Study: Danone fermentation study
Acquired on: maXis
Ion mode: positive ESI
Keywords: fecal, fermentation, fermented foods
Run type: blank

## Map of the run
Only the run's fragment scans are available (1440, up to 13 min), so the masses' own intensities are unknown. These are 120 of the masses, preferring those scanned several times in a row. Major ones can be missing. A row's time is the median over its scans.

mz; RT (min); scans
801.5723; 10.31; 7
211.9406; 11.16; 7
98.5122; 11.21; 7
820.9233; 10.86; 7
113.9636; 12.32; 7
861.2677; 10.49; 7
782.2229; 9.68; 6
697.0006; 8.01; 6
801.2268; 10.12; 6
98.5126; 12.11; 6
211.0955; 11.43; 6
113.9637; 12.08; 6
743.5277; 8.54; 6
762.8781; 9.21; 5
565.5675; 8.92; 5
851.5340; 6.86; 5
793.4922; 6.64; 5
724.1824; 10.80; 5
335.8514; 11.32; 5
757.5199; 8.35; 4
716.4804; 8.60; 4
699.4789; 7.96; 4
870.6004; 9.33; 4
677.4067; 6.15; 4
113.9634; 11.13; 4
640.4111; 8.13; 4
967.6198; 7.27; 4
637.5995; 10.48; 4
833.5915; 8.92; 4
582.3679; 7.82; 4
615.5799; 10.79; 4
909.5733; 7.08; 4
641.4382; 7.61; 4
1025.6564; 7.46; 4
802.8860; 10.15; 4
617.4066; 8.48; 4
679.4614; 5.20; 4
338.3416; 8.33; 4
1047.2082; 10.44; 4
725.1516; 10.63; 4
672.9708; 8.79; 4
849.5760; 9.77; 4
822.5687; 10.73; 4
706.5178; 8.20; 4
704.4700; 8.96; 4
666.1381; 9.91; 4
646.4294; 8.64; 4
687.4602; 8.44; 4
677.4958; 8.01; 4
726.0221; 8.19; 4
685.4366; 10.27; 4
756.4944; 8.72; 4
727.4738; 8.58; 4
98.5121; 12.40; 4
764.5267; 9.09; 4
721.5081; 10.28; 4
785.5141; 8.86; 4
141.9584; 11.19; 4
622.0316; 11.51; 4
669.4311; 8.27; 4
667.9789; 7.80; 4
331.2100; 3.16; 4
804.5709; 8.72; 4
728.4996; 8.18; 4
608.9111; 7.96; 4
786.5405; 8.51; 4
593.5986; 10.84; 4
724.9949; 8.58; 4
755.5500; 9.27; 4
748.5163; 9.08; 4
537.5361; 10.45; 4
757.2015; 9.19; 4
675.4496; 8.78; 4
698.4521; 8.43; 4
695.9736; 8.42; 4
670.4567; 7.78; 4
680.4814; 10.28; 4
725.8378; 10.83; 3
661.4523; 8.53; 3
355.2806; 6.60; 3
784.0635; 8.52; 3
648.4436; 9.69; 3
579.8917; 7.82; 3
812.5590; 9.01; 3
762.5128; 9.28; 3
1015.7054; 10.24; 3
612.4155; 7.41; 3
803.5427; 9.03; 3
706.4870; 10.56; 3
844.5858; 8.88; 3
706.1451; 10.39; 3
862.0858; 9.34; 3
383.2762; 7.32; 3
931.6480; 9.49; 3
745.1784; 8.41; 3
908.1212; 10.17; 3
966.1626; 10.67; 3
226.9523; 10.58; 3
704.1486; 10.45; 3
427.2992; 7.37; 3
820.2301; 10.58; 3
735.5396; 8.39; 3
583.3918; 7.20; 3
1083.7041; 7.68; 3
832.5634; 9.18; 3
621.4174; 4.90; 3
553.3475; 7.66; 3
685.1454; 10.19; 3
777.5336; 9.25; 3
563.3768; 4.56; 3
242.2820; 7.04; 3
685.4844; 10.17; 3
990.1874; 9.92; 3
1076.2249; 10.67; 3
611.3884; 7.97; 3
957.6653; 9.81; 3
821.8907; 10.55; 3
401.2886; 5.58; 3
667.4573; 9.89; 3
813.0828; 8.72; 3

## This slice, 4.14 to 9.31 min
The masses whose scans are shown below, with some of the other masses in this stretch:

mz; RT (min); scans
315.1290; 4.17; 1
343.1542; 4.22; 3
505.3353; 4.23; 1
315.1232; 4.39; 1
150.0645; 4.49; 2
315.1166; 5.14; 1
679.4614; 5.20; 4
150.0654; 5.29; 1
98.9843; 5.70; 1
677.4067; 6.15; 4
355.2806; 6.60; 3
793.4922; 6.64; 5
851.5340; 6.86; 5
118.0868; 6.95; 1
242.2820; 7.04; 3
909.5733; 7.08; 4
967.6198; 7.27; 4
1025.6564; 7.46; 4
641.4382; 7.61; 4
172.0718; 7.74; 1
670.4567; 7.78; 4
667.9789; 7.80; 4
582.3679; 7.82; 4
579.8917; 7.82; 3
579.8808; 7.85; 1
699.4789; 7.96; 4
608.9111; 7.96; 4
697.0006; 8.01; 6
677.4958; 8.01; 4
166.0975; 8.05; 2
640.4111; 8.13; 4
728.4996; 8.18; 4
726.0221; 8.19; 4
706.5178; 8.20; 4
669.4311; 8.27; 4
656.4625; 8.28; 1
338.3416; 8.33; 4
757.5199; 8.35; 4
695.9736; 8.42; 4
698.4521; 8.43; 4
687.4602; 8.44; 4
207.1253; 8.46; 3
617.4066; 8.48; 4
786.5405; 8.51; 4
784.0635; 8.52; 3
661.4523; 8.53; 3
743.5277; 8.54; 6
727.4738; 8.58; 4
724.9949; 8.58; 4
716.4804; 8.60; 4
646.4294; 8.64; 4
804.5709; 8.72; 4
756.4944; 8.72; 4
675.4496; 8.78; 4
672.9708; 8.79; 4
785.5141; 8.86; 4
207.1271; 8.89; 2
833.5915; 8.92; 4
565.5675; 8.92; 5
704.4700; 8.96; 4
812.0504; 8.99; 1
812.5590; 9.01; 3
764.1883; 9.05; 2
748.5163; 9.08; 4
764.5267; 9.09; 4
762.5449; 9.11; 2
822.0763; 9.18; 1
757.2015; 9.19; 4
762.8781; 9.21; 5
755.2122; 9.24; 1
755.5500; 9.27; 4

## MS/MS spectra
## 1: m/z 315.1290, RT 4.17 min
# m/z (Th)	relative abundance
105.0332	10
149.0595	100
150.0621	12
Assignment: Candidate ion formulas, none certain: C11H23O10+, score 0.23. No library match.

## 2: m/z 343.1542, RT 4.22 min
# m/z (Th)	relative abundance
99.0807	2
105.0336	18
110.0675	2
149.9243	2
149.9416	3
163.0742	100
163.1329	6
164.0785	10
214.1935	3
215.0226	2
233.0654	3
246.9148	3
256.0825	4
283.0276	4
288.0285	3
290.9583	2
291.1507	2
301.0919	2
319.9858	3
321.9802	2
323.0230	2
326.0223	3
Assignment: [M+H]+ of C20H22O5; a weak lead is Di(propylene glycol) dibenzoate, CC(COCC(C)OC(=O)c1ccccc1)OC(=O)c1ccccc1 or something close to it. A better scan would help confirm this.
Structure candidates for C20H22O5 [M+H]+, most likely first: Di(propylene glycol) dibenzoate, CC(COCC(C)OC(=O)c1ccccc1)OC(=O)c1ccccc1 (0.36); 3-(3-benzoyloxypropoxy)propyl benzoate, O=C(OCCCOCCCOC(=O)c1ccccc1)c1ccccc1 (0.04); 2-(2-benzoyloxypropoxy)propyl benzoate, CC(COC(=O)c1ccccc1)OCC(C)OC(=O)c1ccccc1 (0.03); something else (0.57)
Peak assignments: 163.0742 = C10H11O2+; 105.0336 = C7H5O+

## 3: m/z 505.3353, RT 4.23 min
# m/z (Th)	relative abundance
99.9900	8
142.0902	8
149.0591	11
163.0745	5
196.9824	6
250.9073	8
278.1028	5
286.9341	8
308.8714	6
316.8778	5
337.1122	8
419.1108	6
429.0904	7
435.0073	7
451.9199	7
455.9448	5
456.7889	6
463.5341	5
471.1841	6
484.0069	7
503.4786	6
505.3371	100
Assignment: Ion formula probably C24H50NaO9+. Another ion of the same compound would help confirm this.

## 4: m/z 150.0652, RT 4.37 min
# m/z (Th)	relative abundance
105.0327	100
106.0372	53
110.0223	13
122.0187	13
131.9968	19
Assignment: Ion formula probably C7H8N3O+.

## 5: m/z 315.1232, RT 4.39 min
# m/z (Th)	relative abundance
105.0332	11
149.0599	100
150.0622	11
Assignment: Tentatively Diethylene glycol dibenzoate, O=C(OCCOCCOC(=O)c1ccccc1)c1ccccc1 (C18H18O5, [M+H]+).
Structure candidates for C18H18O5 [M+H]+, most likely first: Diethylene glycol dibenzoate, O=C(OCCOCCOC(=O)c1ccccc1)c1ccccc1 (0.62); something else (0.38)
Peak assignments: 149.0599 = C9H9O2+; 105.0332 = C7H5O+

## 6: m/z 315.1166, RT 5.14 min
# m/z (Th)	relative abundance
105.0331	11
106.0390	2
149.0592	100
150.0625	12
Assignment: Candidate ion formulas, none certain: C11H20N2NaO7+, score 0.23. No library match.

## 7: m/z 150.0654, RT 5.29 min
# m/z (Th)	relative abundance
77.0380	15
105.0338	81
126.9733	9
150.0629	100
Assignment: Ion formula probably C7H8N3O+. A better scan would help confirm this.

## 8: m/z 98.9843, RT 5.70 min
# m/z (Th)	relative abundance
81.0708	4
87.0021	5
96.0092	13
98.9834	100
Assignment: Ion formula probably H4O4P+. Possibly formed in the source.

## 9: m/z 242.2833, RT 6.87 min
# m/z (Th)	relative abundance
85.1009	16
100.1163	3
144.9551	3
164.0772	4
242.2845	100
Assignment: Composition C16H36N+; not identified further. Likely class: Organonitrogen compounds.
Peak assignments: 242.2845 = C16H36N+ (precursor); 85.1009 = C6H13+

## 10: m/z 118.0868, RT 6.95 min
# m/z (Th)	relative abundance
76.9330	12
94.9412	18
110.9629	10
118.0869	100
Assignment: Ion formula probably C5H12NO2+. Possibly formed in the source.

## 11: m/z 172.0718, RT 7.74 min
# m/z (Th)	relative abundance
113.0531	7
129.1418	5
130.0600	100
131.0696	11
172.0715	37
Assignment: Likely formula C6H9N3O3 ([M+H]+, ion C6H10N3O3+). A better scan would help confirm this.
Peak assignments: 172.0715 = C6H10N3O3+ (precursor); 130.0600 = C4H8N3O2+

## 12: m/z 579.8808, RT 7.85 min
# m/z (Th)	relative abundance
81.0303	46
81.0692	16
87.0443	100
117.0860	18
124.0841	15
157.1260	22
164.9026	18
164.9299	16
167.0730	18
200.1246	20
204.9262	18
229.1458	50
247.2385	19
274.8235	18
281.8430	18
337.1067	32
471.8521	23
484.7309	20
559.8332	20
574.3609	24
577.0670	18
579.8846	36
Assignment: Small ions: 87.0443 C4H7O2+, 81.0692 C6H9+. Formula: undetermined. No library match.

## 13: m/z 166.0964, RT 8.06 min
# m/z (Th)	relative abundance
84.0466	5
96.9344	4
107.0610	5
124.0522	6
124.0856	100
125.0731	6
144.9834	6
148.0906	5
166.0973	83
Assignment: Ion formula probably C8H12N3O+. A better scan would help confirm this.

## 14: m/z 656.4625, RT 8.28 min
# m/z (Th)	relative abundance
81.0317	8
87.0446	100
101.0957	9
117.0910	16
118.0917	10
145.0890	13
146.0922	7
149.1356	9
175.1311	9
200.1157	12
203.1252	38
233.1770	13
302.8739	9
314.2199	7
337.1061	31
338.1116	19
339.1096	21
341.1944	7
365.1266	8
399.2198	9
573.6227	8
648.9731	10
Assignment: Small ions: 117.0910 C6H13O2+, 87.0446 C4H7O2+. Formula: undetermined. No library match.

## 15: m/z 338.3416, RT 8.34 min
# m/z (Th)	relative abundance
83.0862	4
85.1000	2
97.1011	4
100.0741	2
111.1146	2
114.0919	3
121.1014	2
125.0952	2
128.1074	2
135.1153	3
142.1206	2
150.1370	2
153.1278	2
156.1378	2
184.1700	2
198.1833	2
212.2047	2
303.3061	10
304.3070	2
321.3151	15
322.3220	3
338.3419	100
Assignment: Likely formula C22H43NO ([M+H]+, ion C22H44NO+). Likely class: Fatty Acyls.
Peak assignments: 338.3419 = C22H44NO+ (precursor); 321.3151 = C22H41O+; 184.1700 = C11H22NO+; 156.1378 = C9H18NO+; 153.1278 = C10H17O+; 128.1074 = C7H14NO+; 125.0952 = C8H13O+; 121.1014 = C9H13+; 114.0919 = C6H12NO+; 97.1011 = C7H13+; 83.0862 = C6H11+

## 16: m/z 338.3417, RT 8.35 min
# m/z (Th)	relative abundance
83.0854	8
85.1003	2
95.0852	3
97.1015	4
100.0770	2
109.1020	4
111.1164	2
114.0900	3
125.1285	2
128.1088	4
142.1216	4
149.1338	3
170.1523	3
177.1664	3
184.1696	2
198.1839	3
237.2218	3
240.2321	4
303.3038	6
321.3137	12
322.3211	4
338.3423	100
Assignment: Likely formula C22H43NO ([M+H]+, ion C22H44NO+). Likely class: Fatty Acyls.
Peak assignments: 338.3423 = C22H44NO+ (precursor); 321.3137 = C22H41O+; 303.3038 = C22H39+; 240.2321 = C15H30NO+; 237.2218 = C16H29O+; 198.1839 = C12H24NO+; 184.1696 = C11H22NO+; 142.1216 = C8H16NO+; 111.1164 = C8H15+; 109.1020 = C8H13+; 97.1015 = C7H13+; 95.0852 = C7H11+; 85.1003 = C6H13+; 83.0854 = C6H11+

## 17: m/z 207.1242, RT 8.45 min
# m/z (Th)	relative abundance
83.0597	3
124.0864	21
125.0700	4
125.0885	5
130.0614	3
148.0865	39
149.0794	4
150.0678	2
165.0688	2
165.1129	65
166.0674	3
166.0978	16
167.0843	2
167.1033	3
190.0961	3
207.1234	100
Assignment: Likely formula C10H14N4O ([M+H]+, ion C10H15N4O+).
Peak assignments: 207.1234 = C10H15N4O+ (precursor); 190.0961 = C10H12N3O+; 166.0978 = C8H12N3O+; 165.1129 = C8H13N4+; 148.0865 = C8H10N3+; 125.0700 = C6H9N2O+; 124.0864 = C6H10N3+; 83.0597 = C4H7N2+

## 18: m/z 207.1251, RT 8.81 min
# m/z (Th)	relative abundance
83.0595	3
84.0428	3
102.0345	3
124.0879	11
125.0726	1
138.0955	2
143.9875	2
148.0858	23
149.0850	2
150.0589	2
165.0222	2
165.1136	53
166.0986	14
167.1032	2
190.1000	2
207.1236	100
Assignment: Likely formula C10H14N4O ([M+H]+, ion C10H15N4O+).
Peak assignments: 207.1236 = C10H15N4O+ (precursor); 165.1136 = C8H13N4+; 148.0858 = C8H10N3+; 102.0345 = C7H4N+; 83.0595 = C4H7N2+

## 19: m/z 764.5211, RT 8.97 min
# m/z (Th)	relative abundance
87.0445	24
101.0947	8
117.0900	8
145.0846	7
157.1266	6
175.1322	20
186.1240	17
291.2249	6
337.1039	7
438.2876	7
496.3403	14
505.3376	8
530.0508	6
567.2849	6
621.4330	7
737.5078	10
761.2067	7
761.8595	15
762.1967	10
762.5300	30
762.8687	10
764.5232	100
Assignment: Ion formula probably C43H75NO8P+. A better scan would help confirm this.

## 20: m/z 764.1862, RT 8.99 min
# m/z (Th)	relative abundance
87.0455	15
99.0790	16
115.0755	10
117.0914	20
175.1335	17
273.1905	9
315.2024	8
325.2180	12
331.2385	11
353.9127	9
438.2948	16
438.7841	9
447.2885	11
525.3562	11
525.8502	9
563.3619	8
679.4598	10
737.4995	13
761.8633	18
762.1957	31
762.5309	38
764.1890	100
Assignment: Small ions: 117.0914 C6H13O2+, 115.0755 C6H11O2+. Formula: undetermined. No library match.

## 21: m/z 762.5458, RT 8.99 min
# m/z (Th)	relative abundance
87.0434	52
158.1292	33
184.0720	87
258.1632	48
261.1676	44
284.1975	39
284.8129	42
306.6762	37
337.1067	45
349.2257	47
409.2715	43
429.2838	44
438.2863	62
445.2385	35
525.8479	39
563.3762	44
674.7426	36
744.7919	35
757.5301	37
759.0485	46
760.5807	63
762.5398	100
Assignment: [M+H]+ of PC O-36:7, C44H76NO7P (rule-based lipid annotation).
Peak assignments: 762.5398 = C44H77NO7P+ (precursor); 445.2385 = C25H36NO4P+•; 349.2257 = C20H31NO4+•; 284.1975 = C12H31NO4P+; 87.0434 = C4H7O2+

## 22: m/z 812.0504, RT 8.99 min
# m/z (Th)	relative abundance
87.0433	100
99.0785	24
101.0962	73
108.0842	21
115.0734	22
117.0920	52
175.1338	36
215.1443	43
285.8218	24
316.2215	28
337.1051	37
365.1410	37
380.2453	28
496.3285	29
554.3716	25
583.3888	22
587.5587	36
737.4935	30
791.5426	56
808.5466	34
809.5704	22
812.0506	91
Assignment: Small ions: 101.0962 C6H13O+, 87.0433 C4H7O2+. Formula: undetermined. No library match.

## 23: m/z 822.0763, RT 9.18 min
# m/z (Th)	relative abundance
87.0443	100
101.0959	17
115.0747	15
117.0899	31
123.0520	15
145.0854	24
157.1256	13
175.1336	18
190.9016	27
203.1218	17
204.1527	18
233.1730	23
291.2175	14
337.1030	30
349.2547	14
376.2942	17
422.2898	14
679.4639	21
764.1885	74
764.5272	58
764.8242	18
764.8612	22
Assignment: Small ions: 87.0443 C4H7O2+. Formula: undetermined. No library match.

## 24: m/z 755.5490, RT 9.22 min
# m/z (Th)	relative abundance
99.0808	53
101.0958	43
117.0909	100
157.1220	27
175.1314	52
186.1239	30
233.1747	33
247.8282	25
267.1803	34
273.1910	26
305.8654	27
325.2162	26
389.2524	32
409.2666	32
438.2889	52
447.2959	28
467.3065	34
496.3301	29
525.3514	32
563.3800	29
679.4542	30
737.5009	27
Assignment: Small ions: 99.0808 C6H11O+. Formula: undetermined. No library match.

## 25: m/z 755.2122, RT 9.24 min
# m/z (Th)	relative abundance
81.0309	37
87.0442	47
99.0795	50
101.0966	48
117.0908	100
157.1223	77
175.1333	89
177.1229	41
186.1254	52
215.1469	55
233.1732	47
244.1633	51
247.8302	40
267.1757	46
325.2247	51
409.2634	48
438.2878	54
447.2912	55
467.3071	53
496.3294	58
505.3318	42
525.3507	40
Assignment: Small ions: 157.1223 C9H17O2+, 101.0966 C6H13O+, 87.0442 C4H7O2+. Formula: undetermined. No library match.

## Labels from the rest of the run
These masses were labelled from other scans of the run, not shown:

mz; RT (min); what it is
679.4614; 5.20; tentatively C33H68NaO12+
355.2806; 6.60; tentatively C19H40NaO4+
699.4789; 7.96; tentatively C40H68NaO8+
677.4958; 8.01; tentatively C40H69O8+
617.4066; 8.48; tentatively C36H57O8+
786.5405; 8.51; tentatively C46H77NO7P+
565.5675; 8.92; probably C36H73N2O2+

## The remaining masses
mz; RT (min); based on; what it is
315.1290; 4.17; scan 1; unassigned
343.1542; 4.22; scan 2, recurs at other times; tentatively Di(propylene glycol) dibenzoate or an isomer, C20H22O5 [M+H]+, usually a lab contaminant (perhaps background, or a peak's tail)
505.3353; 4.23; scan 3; tentatively C24H50NaO9+
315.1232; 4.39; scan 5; tentatively Diethylene glycol dibenzoate, C18H18O5 [M+H]+, usually a lab contaminant
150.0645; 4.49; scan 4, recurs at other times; tentatively C7H8N3O+ (perhaps background, or a peak's tail)
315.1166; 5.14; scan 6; unassigned
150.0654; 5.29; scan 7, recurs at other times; tentatively C7H8N3O+ (perhaps background, or a peak's tail)
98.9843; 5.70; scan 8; tentatively H4O4P+
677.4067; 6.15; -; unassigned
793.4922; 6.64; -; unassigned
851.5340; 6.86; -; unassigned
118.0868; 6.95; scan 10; tentatively C5H12NO2+
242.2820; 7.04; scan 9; C16H36N+
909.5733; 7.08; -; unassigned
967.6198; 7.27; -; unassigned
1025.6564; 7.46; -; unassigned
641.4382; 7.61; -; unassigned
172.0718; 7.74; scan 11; probably C6H9N3O3 [M+H]+
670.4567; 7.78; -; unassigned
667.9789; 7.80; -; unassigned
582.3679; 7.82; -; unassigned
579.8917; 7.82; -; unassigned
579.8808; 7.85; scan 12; unassigned
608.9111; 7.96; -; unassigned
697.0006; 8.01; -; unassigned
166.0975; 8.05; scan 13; tentatively C8H12N3O+
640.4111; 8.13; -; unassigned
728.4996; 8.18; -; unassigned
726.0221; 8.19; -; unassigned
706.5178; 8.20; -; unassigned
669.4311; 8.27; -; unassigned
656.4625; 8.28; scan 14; unassigned
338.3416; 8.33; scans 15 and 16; probably C22H43NO [M+H]+
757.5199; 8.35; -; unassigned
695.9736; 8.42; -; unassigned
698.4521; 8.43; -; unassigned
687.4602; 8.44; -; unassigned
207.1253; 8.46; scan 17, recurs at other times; probably C10H14N4O [M+H]+ (perhaps background, or a peak's tail)
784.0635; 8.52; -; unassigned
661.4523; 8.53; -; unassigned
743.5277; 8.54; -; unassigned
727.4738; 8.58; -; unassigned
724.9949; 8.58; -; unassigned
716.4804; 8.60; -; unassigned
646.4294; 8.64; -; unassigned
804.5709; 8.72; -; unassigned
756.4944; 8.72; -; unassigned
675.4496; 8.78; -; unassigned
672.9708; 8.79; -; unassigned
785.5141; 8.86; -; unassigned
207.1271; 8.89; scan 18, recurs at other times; probably C10H14N4O [M+H]+ (perhaps background, or a peak's tail)
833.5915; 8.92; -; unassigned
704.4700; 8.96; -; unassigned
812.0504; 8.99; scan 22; unassigned
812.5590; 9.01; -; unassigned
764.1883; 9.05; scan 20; unassigned
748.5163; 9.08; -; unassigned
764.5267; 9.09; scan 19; tentatively C43H75NO8P+
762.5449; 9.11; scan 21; PC O-36:7, C44H76NO7P [M+H]+
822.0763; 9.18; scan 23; unassigned
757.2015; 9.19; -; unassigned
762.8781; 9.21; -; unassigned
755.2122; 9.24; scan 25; unassigned
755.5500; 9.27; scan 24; unassigned